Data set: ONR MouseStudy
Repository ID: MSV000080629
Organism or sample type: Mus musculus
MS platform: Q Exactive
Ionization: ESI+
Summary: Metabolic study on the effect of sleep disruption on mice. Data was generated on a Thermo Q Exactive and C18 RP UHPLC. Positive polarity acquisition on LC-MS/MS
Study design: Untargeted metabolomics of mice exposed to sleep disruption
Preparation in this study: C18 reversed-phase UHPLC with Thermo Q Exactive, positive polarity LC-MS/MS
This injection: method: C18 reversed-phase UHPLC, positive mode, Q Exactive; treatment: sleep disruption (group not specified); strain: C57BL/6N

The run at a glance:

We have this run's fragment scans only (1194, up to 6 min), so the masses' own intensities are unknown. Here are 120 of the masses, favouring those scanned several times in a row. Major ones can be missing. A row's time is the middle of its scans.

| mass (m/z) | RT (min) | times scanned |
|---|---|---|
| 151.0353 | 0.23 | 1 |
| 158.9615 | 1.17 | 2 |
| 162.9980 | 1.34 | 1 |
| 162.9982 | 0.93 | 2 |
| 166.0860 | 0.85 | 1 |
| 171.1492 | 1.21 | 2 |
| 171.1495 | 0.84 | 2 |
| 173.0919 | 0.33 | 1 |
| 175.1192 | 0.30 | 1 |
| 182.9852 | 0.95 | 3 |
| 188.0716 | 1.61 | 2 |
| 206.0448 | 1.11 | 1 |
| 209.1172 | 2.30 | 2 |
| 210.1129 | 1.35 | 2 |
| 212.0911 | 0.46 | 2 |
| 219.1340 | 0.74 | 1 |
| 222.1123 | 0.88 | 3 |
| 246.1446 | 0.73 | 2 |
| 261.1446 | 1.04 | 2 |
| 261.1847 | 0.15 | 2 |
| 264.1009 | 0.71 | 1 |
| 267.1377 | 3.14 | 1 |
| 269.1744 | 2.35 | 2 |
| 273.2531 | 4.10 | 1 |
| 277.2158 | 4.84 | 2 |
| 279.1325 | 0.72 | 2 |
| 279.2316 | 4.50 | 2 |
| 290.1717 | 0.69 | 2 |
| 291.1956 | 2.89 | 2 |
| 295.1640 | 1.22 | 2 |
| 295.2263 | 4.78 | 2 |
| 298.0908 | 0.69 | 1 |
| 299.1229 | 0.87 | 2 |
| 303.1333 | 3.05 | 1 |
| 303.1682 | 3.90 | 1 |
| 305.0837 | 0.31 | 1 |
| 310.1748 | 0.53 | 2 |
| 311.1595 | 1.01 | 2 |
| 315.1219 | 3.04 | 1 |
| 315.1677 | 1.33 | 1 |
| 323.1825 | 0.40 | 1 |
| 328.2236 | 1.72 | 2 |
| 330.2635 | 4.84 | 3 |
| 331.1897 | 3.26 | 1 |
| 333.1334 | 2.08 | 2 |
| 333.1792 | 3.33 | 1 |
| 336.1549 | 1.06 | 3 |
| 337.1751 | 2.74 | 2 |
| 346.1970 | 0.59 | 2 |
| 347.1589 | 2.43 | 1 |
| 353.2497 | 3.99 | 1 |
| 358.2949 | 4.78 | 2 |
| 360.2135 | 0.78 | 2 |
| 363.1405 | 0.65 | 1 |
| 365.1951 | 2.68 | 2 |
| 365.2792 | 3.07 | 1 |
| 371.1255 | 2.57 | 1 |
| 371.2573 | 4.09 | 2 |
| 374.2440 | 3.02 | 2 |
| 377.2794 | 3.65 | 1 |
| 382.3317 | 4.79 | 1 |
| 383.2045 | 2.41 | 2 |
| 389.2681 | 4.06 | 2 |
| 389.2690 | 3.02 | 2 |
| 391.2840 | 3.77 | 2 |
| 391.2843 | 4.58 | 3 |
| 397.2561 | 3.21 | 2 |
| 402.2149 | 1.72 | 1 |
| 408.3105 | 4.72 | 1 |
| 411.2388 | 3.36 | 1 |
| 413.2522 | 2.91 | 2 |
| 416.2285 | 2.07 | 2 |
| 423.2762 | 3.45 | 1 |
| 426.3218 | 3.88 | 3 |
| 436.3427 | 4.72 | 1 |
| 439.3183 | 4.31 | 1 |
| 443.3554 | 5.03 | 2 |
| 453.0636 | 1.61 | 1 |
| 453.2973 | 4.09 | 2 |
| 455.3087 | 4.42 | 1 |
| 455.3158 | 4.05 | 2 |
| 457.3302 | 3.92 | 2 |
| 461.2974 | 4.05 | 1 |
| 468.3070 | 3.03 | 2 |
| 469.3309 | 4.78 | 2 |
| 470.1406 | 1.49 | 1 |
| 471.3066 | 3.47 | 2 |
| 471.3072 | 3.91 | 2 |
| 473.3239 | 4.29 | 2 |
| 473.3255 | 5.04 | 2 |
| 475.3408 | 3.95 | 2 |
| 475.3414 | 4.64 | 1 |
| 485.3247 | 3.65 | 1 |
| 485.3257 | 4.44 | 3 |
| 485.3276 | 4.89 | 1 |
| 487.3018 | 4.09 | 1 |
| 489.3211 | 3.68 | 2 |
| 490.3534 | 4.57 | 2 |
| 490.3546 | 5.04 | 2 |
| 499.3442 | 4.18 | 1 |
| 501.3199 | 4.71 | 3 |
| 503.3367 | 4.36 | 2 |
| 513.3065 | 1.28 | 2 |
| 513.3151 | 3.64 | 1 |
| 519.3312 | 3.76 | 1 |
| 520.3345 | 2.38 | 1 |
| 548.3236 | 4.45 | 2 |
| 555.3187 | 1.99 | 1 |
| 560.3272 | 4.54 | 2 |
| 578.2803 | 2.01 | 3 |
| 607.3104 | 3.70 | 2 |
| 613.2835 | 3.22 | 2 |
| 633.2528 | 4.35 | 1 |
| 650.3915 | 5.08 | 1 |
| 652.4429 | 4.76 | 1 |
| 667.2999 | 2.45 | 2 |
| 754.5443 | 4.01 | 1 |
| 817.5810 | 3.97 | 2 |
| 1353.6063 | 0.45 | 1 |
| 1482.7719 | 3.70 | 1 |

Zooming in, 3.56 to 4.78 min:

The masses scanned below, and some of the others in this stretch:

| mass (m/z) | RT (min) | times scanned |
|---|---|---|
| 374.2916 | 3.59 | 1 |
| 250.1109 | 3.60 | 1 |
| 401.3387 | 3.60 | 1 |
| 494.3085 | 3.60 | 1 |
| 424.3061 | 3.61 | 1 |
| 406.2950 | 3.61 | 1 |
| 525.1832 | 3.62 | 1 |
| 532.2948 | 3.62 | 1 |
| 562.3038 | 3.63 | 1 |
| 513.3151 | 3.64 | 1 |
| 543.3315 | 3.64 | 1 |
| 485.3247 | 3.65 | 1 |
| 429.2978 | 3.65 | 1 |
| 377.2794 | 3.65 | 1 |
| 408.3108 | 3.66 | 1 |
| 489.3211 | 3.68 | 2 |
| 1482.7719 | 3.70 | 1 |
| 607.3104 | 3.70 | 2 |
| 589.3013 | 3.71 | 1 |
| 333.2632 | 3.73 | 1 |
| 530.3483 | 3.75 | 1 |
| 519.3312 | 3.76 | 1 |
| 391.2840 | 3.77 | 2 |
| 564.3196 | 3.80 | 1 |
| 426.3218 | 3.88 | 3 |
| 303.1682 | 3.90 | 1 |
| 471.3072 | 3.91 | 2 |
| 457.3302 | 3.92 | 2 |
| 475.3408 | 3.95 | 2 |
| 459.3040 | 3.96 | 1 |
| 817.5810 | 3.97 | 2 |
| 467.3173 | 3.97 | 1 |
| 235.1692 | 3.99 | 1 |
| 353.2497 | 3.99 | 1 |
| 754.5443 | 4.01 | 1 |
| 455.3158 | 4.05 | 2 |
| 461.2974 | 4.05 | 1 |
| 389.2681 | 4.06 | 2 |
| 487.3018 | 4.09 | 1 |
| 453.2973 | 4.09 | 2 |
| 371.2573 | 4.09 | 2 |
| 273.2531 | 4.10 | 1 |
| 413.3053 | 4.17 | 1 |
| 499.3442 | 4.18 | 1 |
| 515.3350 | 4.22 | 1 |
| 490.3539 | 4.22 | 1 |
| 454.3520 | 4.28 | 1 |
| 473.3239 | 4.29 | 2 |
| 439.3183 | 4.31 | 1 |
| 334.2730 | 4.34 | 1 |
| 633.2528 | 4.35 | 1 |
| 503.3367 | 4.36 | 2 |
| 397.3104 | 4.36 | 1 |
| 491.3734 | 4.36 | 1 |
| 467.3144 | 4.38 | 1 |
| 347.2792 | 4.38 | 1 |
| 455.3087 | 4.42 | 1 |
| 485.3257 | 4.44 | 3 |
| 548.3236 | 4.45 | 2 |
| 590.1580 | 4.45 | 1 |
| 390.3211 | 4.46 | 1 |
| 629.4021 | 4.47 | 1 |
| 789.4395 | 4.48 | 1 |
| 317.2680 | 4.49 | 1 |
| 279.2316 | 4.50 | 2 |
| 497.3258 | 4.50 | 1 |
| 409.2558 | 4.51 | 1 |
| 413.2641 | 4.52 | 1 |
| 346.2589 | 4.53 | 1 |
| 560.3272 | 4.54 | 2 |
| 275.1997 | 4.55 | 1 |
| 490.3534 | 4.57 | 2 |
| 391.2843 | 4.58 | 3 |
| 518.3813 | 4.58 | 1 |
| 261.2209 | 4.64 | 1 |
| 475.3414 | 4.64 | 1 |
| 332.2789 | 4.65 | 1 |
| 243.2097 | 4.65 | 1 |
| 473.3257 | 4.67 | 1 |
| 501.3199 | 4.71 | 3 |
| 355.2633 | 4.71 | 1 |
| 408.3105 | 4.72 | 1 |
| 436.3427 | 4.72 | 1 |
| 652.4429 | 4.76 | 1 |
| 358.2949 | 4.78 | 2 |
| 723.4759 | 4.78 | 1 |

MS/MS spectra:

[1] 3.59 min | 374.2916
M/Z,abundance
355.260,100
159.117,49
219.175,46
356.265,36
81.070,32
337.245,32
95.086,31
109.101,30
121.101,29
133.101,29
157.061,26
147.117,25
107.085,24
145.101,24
Tentative composition C20H40NO5+. This scan alone may not settle the call. Estimated probability 0.78.
Fragment ions:
- 81.070: C6H9+
- 95.086: C7H11+
- 107.085: C8H11+
- 109.101: C8H13+
- 121.101: C9H13+
- 133.101: C10H13+
- 145.101: C11H13+
- 147.117: C11H15+
- 159.117: C12H15+

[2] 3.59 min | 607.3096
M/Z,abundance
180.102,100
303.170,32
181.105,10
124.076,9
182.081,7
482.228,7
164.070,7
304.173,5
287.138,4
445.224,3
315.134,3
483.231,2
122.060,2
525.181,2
C33H43N4O7+; most likely C33H42N4O7 as [M+H]+. No structure assigned. Estimated probability 0.89. Likely class: Tetrapyrroles and derivatives.
Fragment ions:
- 124.076: C7H10NO+
- 164.070: C9H10NO2+
- 180.102: C10H14NO2+
- 182.081: C9H12NO3+
- 303.170: C17H23N2O3+
- 482.228: C26H32N3O6+

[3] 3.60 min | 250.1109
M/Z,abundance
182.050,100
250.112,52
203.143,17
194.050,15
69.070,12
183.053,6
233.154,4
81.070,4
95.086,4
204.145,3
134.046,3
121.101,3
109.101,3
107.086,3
Tentatively N-(3-methylbut-2-enyl)-2-methylsulfanyl-7H-purin-6-amine, CSc1nc(NCC=C(C)C)c2[nH]cnc2n1 (C11H15N5S, [M+H]+). Estimated probability 0.59.
Chance of each structure for C11H15N5S [M+H]+:
- N-(3-methylbut-2-enyl)-2-methylsulfanyl-7H-purin-6-amine, CSc1nc(NCC=C(C)C)c2[nH]cnc2n1, p=59%
- none of these, p=41%
Fragment ions:
- 69.070: C5H9+
- 182.050: C6H8N5S+ loss of C5H8
- 194.050: C7H8N5S+ loss of C4H8
- 250.112: C11H16N5S+ (precursor)

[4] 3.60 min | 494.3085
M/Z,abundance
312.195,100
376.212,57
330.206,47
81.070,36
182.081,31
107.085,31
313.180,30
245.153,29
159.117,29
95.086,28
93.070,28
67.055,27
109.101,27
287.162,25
C27H44NO7+; most likely C27H43NO7 as [M+H]+. No structure assigned. Estimated probability 0.70.
Fragment ions:
- 67.055: C5H7+
- 81.070: C6H9+
- 93.070: C7H9+
- 95.086: C7H11+
- 107.085: C8H11+
- 109.101: C8H13+
- 159.117: C12H15+
- 182.081: C9H12NO3+
- 245.153: C16H21O2+
- 312.195: C17H28O5+•
- 330.206: C20H28NO3+
- 376.212: C21H30NO5+

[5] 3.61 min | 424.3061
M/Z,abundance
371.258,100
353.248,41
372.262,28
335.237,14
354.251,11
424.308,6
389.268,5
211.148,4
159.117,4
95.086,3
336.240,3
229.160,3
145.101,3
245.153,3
Likely 3-Dehydrocholic acid, CC(CCC(=O)O)C1CCC2C3C(O)CC4CC(=O)CCC4(C)C3CC(O)C12C or a close isomer (C24H38O5, [M+NH4]+). Estimated probability 0.88. Likely class: Steroids and steroid derivatives.
Chance of each structure for C24H38O5 [M+NH4]+:
- 3-Dehydrocholic acid, CC(CCC(=O)O)C1CCC2C3C(O)CC4CC(=O)CCC4(C)C3CC(O)C12C, p=39%
- none of these, p=61%
Fragment ions:
- 335.237: C24H31O+
- 353.248: C24H33O2+
- 371.258: C24H35O3+ loss of 2 H2O + NH3
- 389.268: C24H37O4+ loss of H2O + NH3
- 424.308: C24H42NO5+ (precursor)

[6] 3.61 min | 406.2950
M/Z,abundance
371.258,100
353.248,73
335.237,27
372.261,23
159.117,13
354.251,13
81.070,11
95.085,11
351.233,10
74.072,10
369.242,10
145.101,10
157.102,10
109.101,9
C24H40NO4+; most likely C24H36O4 as [M+NH4]+. No structure assigned. Estimated probability 0.83. Likely class: Steroids and steroid derivatives.
Fragment ions:
- 81.070: C6H9+
- 95.085: C7H11+
- 109.101: C8H13+
- 145.101: C11H13+
- 157.102: C12H13+
- 159.117: C12H15+
- 335.237: C24H31O+
- 353.248: C24H33O2+ loss of 2 H2O + NH3
- 371.258: C24H35O3+ loss of H2O + NH3

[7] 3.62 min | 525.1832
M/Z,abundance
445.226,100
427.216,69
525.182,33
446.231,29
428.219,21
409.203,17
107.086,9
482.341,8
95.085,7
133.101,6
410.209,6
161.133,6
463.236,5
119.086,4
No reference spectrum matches. No formula scored well. Losses from the precursor: SO3 to 445.226. Low-mass fragments fit 161.133 C12H17+, 133.101 C10H13+, 107.086 C8H11+, 95.085 C7H11+.

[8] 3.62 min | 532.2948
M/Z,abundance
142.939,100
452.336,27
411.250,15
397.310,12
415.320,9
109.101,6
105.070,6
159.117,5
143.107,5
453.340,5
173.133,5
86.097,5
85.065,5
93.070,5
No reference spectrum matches. No formula scored well. Losses from the precursor: SO3 to 452.336. Low-mass fragments fit 173.133 C13H17+, 159.117 C12H15+, 143.107 C8H15O2+, 109.101 C8H13+, 105.070 C8H9+, 86.097 C5H12N+.

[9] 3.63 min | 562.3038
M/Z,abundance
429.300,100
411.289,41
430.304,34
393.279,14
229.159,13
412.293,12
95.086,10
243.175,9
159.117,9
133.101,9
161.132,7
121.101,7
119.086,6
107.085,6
C27H48NO9S+; most likely C27H44O9S as [M+NH4]+. No structure assigned.

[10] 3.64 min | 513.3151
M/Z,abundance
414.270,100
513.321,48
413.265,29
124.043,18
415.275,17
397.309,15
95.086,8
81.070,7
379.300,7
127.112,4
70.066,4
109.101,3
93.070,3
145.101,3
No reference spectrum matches. No formula scored well. Low-mass fragments fit 95.086 C7H11+, 81.070 C6H9+.

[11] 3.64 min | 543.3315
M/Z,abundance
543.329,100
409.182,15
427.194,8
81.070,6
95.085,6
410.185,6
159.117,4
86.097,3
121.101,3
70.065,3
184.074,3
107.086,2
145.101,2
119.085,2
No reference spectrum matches. No formula scored well. Low-mass fragments fit 159.117 C12H15+, 145.101 C11H13+, 121.101 C9H13+, 119.085 C9H11+, 107.086 C8H11+, 95.085 C7H11+, 86.097 C5H12N+, 81.070 C6H9+, 70.065 C4H8N+.

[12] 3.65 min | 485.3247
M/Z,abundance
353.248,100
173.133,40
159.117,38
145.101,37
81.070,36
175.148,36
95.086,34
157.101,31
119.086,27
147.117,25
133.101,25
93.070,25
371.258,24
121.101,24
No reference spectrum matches. Ranked ion formulas (unconfirmed): C25H45N2O7+, score 0.09. Low-mass fragments fit 173.133 C13H17+, 159.117 C12H15+, 157.101 C12H13+, 147.117 C11H15+, 145.101 C11H13+, 133.101 C10H13+, 121.101 C9H13+, 119.086 C9H11+, 95.086 C7H11+, 93.070 C7H9+, 81.070 C6H9+.

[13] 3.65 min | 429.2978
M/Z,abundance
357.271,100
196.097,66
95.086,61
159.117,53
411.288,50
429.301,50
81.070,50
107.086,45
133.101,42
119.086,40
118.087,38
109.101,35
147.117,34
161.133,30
Ion formula C27H41O4+; adduct and structure open. May be an in-source fragment. Estimated probability 0.99.
Fragment ions:
- 81.070: C6H9+
- 95.086: C7H11+
- 107.086: C8H11+
- 109.101: C8H13+
- 119.086: C9H11+
- 133.101: C10H13+
- 147.117: C11H15+
- 159.117: C12H15+
- 161.133: C12H17+
- 411.288: C27H39O3+ loss of H2O
- 429.301: C27H41O4+ (precursor)

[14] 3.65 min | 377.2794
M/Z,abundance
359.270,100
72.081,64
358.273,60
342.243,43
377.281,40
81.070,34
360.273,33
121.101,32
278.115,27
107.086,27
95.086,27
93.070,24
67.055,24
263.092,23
Tentative composition C22H37N2O3+. Estimated probability 0.80.
Fragment ions:
- 67.055: C5H7+
- 72.081: C4H10N+
- 81.070: C6H9+
- 93.070: C7H9+
- 95.086: C7H11+
- 107.086: C8H11+
- 121.101: C9H13+
- 342.243: C22H32NO2+ loss of H2O + NH3
- 359.270: C22H35N2O2+ loss of H2O
- 377.281: C22H37N2O3+ (precursor)

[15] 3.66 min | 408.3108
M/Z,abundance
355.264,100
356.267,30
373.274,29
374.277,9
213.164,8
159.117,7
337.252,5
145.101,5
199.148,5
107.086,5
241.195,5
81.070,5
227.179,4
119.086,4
Tentatively 7alpha-hydroxy-3-oxo-5beta-cholan-24-oate, CC(CCC(=O)O)C1CCC2C3C(O)CC4CC(=O)CCC4(C)C3CCC12C or a related isomer (C24H38O4, [M+NH4]+). Estimated probability 0.69. Likely class: Steroids and steroid derivatives.
Fragment ions:
- 81.070: C6H9+
- 107.086: C8H11+
- 119.086: C9H11+
- 145.101: C11H13+
- 159.117: C12H15+
- 199.148: C15H19+
- 213.164: C16H21+
- 337.252: C24H33O+
- 355.264: C24H35O2+ loss of 2 H2O + NH3
- 373.274: C24H37O3+ loss of H2O + NH3

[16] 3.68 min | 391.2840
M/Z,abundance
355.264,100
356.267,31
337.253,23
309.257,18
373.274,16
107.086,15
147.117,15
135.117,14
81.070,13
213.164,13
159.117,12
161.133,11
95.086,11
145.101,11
Likely 12-Ketolithocholic acid, CC(CCC(=O)O)C1CCC2C3CCC4CC(O)CCC4(C)C3CC(=O)C12C or a close isomer (C24H38O4, [M+H]+). Estimated probability 0.81. Likely class: Steroids and steroid derivatives.
Chance of each structure for C24H38O4 [M+H]+:
- 12-Ketolithocholic acid, CC(CCC(=O)O)C1CCC2C3CCC4CC(O)CCC4(C)C3CC(=O)C12C, p=29%
- CC(CCC(=O)O)C1CCC2C3CCC4CCCCC4(C)C3C(=O)C(O)C12C, p=7%
- 3beta-Hydroxy-11-oxo-5beta-cholan-24-oic Acid, CC(CCC(=O)O)C1CCC2C3CCC4CC(O)CCC4(C)C3C(=O)CC12C, p=4%
- 3a,7k-chenodeoxy-cholic-acid, CC(CCC(=O)O)C1CCC2C3C(=O)CC4CC(O)CCC4(C)C3CCC12C, p=4%
- 7beta-Hydroxy-12-oxo-5beta-cholan-24-oic Acid, CC(CCC(=O)O)C1CCC2C3C(O)CC4CCCCC4(C)C3CC(=O)C12C, p=4%
- none of these, p=52%
Fragment ions:
- 81.070: C6H9+
- 95.086: C7H11+
- 107.086: C8H11+
- 135.117: C10H15+
- 145.101: C11H13+
- 147.117: C11H15+
- 159.117: C12H15+
- 161.133: C12H17+
- 213.164: C16H21+
- 309.257: C23H33+
- 337.253: C24H33O+ loss of 3 H2O
- 355.264: C24H35O2+ loss of 2 H2O
- 373.274: C24H37O3+ loss of H2O

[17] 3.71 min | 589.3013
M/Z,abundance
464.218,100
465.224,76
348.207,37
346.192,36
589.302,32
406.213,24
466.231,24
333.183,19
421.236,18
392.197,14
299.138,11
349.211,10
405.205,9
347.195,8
C33H41N4O6+; most likely C33H40N4O6 as [M+H]+. No structure assigned. Estimated probability 0.83. Likely class: Tetrapyrroles and derivatives.
Chance of each structure for C33H40N4O6 [M+H]+:
- CC=C1C(=CC2=NC(=Cc3[nH]c(CC4NC(=O)C(CC)=C4C)c(C)c3CCC(=O)O)C(CCC(=O)O)=C2C)NC(=O)C1C (in silico), p=10%
- none of these, p=90%
Fragment ions:
- 299.138: C17H19N2O3+
- 346.192: C22H24N3O+
- 348.207: C22H26N3O+
- 392.197: C23H26N3O3+
- 406.213: C24H28N3O3+
- 464.218: C26H30N3O5+
- 465.224: C28H33O6+
- 466.231: C26H32N3O5+
- 589.302: C33H41N4O6+ (precursor)

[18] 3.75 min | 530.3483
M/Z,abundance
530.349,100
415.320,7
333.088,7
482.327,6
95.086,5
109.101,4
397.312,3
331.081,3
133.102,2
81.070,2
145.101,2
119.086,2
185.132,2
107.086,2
Tentative composition C28H52NO6S+. This scan alone may not settle the call. Estimated probability 0.75.
Fragment ions:
- 81.070: C6H9+
- 95.086: C7H11+
- 107.086: C8H11+
- 109.101: C8H13+
- 119.086: C9H11+
- 133.102: C10H13+
- 145.101: C11H13+
- 185.132: C14H17+
- 415.320: C27H43O3+
- 482.327: C27H48NO4S+ loss of CH4O2
- 530.349: C28H52NO6S+ (precursor)

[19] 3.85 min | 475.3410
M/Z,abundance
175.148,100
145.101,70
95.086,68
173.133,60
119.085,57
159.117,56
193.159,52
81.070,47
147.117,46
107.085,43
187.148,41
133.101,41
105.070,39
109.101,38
C29H47O5+; most likely C29H46O5 as [M+H]+. No structure assigned. Estimated probability 0.89. Likely class: Prenol lipids.
Fragment ions:
- 81.070: C6H9+
- 95.086: C7H11+
- 105.070: C8H9+
- 107.085: C8H11+
- 109.101: C8H13+
- 119.085: C9H11+
- 133.101: C10H13+
- 145.101: C11H13+
- 147.117: C11H15+
- 159.117: C12H15+
- 173.133: C13H17+
- 175.148: C13H19+
- 187.148: C14H19+
- 193.159: C13H21O+

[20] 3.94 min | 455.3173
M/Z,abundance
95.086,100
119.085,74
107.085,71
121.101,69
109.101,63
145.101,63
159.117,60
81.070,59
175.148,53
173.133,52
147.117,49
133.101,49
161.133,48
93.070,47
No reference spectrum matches. No formula scored well. Low-mass fragments fit 173.133 C13H17+, 161.133 C12H17+, 159.117 C12H15+, 147.117 C11H15+, 145.101 C11H13+, 133.101 C10H13+, 121.101 C9H13+, 119.085 C9H11+, 109.101 C8H13+, 107.085 C8H11+, 95.086 C7H11+, 93.070 C7H9+, 81.070 C6H9+.

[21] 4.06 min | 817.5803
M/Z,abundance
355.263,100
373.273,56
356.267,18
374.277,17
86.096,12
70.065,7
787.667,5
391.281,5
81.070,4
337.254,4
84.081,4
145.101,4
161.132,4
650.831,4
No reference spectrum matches. No formula scored well. Low-mass fragments fit 86.096 C5H12N+, 70.065 C4H8N+.

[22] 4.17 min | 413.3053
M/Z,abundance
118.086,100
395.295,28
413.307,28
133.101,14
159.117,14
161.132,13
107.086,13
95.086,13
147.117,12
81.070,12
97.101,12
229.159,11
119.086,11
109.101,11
Ion formula C27H41O3+; adduct and structure open. Estimated probability 0.92. Likely class: Steroids and steroid derivatives.
Chance of each structure for C27H40O3 [M+H]+:
- Calcipotriol, C=C1C(=CC=C2CCCC3(C)C2CCC3C(C)C=CC(O)C2CC2)CC(O)CC1O, p=10%
- none of these, p=90%
Fragment ions:
- 81.070: C6H9+
- 95.086: C7H11+
- 97.101: C7H13+
- 107.086: C8H11+
- 109.101: C8H13+
- 119.086: C9H11+
- 133.101: C10H13+
- 147.117: C11H15+
- 159.117: C12H15+
- 161.132: C12H17+
- 229.159: C16H21O+
- 395.295: C27H39O2+ loss of H2O
- 413.307: C27H41O3+ (precursor)

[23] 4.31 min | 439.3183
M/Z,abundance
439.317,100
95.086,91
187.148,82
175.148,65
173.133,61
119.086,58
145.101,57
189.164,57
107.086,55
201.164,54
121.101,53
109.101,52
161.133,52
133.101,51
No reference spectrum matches. Ranked ion formulas (unconfirmed): C29H43O3+, score 0.64; C24H43N2O5+, score 0.19; C27H44NaO3+, score 0.08. If C29H43O3+: assigned product ions: 201.164 C15H21+, 189.164 C14H21+, 187.148 C14H19+, 175.148 C13H19+, 173.133 C13H17+, 161.133 C12H17+, 145.101 C11H13+, 133.101 C10H13+, 121.101 C9H13+, 119.086 C9H11+, 109.101 C8H13+, 107.086 C8H11+, 95.086 C7H11+.

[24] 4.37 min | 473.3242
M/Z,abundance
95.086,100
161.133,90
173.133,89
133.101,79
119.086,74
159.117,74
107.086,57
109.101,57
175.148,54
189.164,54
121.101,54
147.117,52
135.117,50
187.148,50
C29H45O5+; most likely C29H44O5 as [M+H]+. No structure assigned. This scan alone may not settle the call. Estimated probability 0.83.
Fragment ions:
- 95.086: C7H11+
- 107.086: C8H11+
- 109.101: C8H13+
- 119.086: C9H11+
- 121.101: C9H13+
- 133.101: C10H13+
- 135.117: C10H15+
- 147.117: C11H15+
- 159.117: C12H15+
- 161.133: C12H17+
- 173.133: C13H17+
- 175.148: C13H19+
- 187.148: C14H19+
- 189.164: C14H21+

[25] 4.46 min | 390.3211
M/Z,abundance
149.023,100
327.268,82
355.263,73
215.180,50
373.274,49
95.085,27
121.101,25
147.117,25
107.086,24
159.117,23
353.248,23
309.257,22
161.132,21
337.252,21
Ion formula C21H44NO5+; adduct and structure open. This scan alone may not settle the call.

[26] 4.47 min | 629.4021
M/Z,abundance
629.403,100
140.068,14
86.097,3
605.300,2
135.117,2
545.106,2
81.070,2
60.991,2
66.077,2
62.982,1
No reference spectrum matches. No formula scored well. Low-mass fragments fit 135.117 C10H15+, 86.097 C5H12N+, 81.070 C6H9+.

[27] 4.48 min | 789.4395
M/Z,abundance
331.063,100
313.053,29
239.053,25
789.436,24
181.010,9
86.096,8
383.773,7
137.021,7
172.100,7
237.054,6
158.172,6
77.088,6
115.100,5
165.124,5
C41H66NaO13+; most likely C41H66O13 as [M+Na]+. No structure assigned. Estimated probability 0.77.
Fragment ions:
- 137.021: C5H6NaO3+
- 165.124: C9H18NaO+
- 181.010: C6H6NaO5+
- 237.054: C15H9O3+
- 239.053: C9H12NaO6+
- 313.053: C11H14NaO9+
- 331.063: C11H16NaO10+
- 789.436: C41H66NaO13+ (precursor)

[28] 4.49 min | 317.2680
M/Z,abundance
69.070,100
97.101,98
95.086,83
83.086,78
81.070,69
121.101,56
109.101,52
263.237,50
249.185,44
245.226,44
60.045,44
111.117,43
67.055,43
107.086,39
Likely 9,10-Dihydroxystearic acid, CCCCCCCCC(O)C(O)CCCCCCCC(=O)O or a close isomer (C18H36O4, [M+H]+). Estimated probability 0.82. Likely class: Fatty Acyls.
Fragment ions:
- 67.055: C5H7+
- 69.070: C5H9+
- 81.070: C6H9+
- 83.086: C6H11+
- 95.086: C7H11+
- 97.101: C7H13+
- 107.086: C8H11+
- 109.101: C8H13+
- 111.117: C8H15+
- 121.101: C9H13+
- 245.226: C18H29+
- 263.237: C18H31O+ loss of 3 H2O

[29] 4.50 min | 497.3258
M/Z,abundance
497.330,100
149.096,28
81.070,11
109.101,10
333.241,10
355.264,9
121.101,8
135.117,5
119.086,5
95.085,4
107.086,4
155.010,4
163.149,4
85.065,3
Tentative composition C31H45O5+. Estimated probability 0.57.
Chance of each structure for C31H44O5 [M+H]+:
- CC1(C(=O)O)CCC2(C)CCC3(C)C(=CC(=O)C4C5(C)CC=C(C(=O)O)C(C)(C)C5CCC43C)C2C1, p=14%
- none of these, p=86%
Fragment ions:
- 81.070: C6H9+
- 85.065: C5H9O+
- 95.085: C7H11+
- 107.086: C8H11+
- 109.101: C8H13+
- 119.086: C9H11+
- 121.101: C9H13+
- 135.117: C10H15+
- 149.096: C10H13O+
- 163.149: C12H19+
- 333.241: C21H33O3+
- 355.264: C24H35O2+
- 497.330: C31H45O5+ (precursor)

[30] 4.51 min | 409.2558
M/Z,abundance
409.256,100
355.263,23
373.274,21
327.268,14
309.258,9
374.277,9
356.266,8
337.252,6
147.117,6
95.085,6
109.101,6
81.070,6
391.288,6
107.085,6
Ion formula C21H38NaO6+; adduct and structure open. This ion alone may not settle the call.

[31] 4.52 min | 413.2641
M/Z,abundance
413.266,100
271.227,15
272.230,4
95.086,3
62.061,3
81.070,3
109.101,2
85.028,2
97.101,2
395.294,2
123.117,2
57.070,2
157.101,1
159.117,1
Tentative composition C24H38NaO4+. This scan alone may not settle the call. Estimated probability 0.80.
Chance of each structure for C24H38O4 [M+Na]+:
- 12-Ketolithocholic acid, CC(CCC(=O)O)C1CCC2C3CCC4CC(O)CCC4(C)C3CC(=O)C12C, p=13%
- 3a,7k-chenodeoxy-cholic-acid, CC(CCC(=O)O)C1CCC2C3C(=O)CC4CC(O)CCC4(C)C3CCC12C, p=6%
- CC(CCC(=O)O)C1CCC2C3CC(=O)C4CC(O)CCC4(C)C3CCC12C, p=4%
- none of these, p=77%
Fragment ions:
- 57.070: C4H9+
- 81.070: C6H9+
- 85.028: C4H5O2+
- 95.086: C7H11+
- 97.101: C7H13+
- 109.101: C8H13+
- 123.117: C9H15+
- 157.101: C12H13+
- 159.117: C12H15+
- 271.227: C16H31O3+
- 413.266: C24H38NaO4+ (precursor)

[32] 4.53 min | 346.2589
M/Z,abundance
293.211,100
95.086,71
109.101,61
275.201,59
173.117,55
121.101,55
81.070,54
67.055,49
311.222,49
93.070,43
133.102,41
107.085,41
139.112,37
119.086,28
A weak lead: FA 18:2;O3, C18H32O5, [M+NH4]+. Estimated probability 0.67.
Fragment ions:
- 67.055: C5H7+
- 81.070: C6H9+
- 93.070: C7H9+
- 95.086: C7H11+
- 107.085: C8H11+
- 109.101: C8H13+
- 119.086: C9H11+
- 121.101: C9H13+
- 133.102: C10H13+
- 139.112: C9H15O+
- 173.117: C9H17O3+
- 275.201: C18H27O2+
- 293.211: C18H29O3+ loss of 2 H2O + NH3
- 311.222: C18H31O4+ loss of H2O + NH3

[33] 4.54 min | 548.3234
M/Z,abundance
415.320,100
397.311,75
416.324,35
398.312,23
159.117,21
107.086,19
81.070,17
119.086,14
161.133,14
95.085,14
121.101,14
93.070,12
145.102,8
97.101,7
C27H50NO8S+; most likely C27H46O8S as [M+NH4]+. No structure assigned.

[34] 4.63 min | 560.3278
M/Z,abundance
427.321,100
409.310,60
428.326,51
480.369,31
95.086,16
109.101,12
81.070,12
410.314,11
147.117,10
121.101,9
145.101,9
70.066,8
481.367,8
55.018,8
Tentative composition C28H50NO8S+. Estimated probability 0.76.
Fragment ions:
- 55.018: C3H3O+
- 81.070: C6H9+
- 95.086: C7H11+
- 109.101: C8H13+
- 121.101: C9H13+
- 145.101: C11H13+
- 147.117: C11H15+
- 427.321: C25H47O3S+
- 480.369: C28H50NO5+ loss of SO3

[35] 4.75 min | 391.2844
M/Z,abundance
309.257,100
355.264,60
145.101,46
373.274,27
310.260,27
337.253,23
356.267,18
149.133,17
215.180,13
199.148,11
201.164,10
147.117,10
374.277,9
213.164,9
Level 2: 12-Ketolithocholic acid | C24H38O4 | [M+H]+ | C12(C)CCC(O)CC1CCC1C2CC(=O)C2(C)C(C(C)CCC(=O)O)CCC12 Regioisomers cannot be ruled out by MS2. Belongs to Lipids and lipid-like molecules / Steroids and steroid derivatives.
Fragment ions:
- 145.101: C11H13+
- 147.117: C11H15+
- 149.133: C11H17+
- 199.148: C15H19+
- 201.164: C15H21+
- 213.164: C16H21+
- 215.180: C16H23+
- 309.257: C23H33+
- 337.253: C24H33O+ loss of 3 H2O
- 355.264: C24H35O2+ loss of 2 H2O
- 373.274: C24H37O3+ loss of H2O

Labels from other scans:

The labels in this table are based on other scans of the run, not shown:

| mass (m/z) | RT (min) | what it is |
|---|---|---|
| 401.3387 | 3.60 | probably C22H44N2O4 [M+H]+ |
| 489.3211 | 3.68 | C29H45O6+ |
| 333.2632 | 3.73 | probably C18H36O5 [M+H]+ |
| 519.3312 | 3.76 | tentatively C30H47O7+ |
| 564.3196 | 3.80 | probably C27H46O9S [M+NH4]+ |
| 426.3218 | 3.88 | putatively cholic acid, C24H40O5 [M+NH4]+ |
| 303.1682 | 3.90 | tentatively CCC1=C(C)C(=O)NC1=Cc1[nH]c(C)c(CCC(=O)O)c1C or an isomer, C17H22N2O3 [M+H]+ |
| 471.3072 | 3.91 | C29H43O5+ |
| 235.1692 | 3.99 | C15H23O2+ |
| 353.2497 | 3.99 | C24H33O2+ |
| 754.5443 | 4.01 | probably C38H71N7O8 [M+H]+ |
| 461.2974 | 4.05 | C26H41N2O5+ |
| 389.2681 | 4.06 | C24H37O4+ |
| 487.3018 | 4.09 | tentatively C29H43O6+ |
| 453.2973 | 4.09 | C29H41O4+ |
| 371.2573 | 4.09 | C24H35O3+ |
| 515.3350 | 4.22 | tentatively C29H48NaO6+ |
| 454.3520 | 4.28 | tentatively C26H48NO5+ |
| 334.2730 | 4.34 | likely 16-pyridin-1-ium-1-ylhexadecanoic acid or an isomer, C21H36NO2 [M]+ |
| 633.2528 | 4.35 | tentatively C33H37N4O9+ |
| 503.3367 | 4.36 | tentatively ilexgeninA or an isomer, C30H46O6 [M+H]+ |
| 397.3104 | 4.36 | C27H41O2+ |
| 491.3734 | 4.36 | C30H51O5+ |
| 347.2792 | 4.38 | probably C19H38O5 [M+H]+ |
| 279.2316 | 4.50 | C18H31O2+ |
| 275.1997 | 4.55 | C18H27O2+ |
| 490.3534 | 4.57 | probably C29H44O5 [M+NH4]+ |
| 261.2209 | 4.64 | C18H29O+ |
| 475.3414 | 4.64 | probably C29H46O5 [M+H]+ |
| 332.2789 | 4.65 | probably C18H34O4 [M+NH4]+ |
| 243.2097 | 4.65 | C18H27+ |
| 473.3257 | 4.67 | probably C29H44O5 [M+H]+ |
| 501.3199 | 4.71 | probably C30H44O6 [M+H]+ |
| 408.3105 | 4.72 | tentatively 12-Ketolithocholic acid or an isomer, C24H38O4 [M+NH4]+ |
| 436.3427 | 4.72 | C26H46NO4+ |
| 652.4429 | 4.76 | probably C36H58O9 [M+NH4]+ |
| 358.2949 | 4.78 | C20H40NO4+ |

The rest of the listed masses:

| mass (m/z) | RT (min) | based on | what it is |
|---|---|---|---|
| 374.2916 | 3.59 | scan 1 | tentatively C20H40NO5+ |
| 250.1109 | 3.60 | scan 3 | tentatively N-(3-methylbut-2-enyl)-2-methylsulfanyl-7H-purin-6-amine, C11H15N5S [M+H]+ |
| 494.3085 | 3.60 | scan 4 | probably C27H43NO7 [M+H]+ |
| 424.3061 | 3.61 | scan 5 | likely 3-Dehydrocholic acid or an isomer, C24H38O5 [M+NH4]+ |
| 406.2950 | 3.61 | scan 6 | probably C24H36O4 [M+NH4]+ |
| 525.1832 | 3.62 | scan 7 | unlabelled |
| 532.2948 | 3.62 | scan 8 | unlabelled |
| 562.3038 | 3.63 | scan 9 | probably C27H44O9S [M+NH4]+ |
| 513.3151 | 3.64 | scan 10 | unlabelled |
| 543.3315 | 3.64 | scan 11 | unlabelled |
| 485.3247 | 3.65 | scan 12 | unlabelled |
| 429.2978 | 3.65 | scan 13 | C27H41O4+ |
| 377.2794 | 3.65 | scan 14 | tentatively C22H37N2O3+ |
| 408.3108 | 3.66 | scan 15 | tentatively 7alpha-hydroxy-3-oxo-5beta-cholan-24-oate or an isomer, C24H38O4 [M+NH4]+ |
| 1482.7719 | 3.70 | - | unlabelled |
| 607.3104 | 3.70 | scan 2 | probably C33H42N4O7 [M+H]+ |
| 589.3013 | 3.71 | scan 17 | probably C33H40N4O6 [M+H]+ |
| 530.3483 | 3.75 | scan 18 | tentatively C28H52NO6S+ |
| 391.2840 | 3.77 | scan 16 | likely 12-Ketolithocholic acid or an isomer, C24H38O4 [M+H]+ |
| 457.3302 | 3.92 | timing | probably [M+H-H2O]+ of the molecule that gives 475.3408 (C29H46O5) |
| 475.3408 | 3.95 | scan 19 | probably C29H46O5 [M+H]+ |
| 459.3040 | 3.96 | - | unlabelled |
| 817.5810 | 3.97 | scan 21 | unlabelled |
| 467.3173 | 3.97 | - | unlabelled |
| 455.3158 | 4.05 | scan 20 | unlabelled |
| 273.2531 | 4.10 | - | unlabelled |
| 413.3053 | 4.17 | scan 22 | C27H41O3+ |
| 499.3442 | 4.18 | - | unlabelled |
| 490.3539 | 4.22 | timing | probably [M+NH4]+ of the molecule that gives 473.3239 (C29H44O5) |
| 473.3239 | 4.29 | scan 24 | probably C29H44O5 [M+H]+ |
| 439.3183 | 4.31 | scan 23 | unlabelled |
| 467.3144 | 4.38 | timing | probably [M+H-2H2O]+ of the molecule that gives 503.3367 (tentatively ilexgeninA or an isomer) |
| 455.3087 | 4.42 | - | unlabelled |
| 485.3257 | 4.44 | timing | probably [M+H-H2O]+ of the molecule that gives 503.3367 (tentatively ilexgeninA or an isomer) |
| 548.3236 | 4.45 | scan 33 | probably C27H46O8S [M+NH4]+ |
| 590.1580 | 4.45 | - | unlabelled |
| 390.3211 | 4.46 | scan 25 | probably C21H44NO5+ |
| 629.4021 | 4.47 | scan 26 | unlabelled |
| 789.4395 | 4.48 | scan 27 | probably C41H66O13 [M+Na]+ |
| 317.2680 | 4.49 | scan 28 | likely 9,10-Dihydroxystearic acid or an isomer, C18H36O4 [M+H]+ |
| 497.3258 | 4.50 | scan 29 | tentatively C31H45O5+ |
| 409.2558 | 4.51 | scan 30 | probably C21H38NaO6+ |
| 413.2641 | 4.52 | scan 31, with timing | probably [M+Na]+ of the molecule that gives 391.2843 (putatively 12-Ketolithocholic acid) |
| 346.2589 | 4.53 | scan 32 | tentatively FA 18:2;O3, C18H32O5 [M+NH4]+ |
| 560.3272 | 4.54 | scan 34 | tentatively C28H50NO8S+ |
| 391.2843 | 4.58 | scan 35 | putatively 12-Ketolithocholic acid, C24H38O4 [M+H]+ |
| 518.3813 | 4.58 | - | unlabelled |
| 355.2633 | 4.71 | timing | probably [M+H-2H2O]+ of the molecule that gives 408.3105 (tentatively 12-Ketolithocholic acid or an isomer) |
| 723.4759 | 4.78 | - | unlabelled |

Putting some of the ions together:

- At 3.95 min, 2 masses probably come from one molecule, C29H46O5: 475.3408 [M+H]+ and 457.3302 [M+H-H2O]+.
- At 4.29 min, 2 masses probably come from one molecule, C29H44O5: 473.3239 [M+H]+ and 490.3539 [M+NH4]+.
- At 4.36 min, 3 masses probably come from one molecule, tentatively ilexgeninA or an isomer (C30H46O6): 503.3367 [M+H]+, 485.3257 [M+H-H2O]+ and 467.3144 [M+H-2H2O]+.
- At 4.58 min, 2 masses probably come from one molecule, putatively 12-Ketolithocholic acid (C24H38O4): 391.2843 [M+H]+ and 413.2641 [M+Na]+.
- At 4.72 min, 2 masses probably come from one molecule, tentatively 12-Ketolithocholic acid or an isomer (C24H38O4): 408.3105 [M+NH4]+ and 355.2633 [M+H-2H2O]+.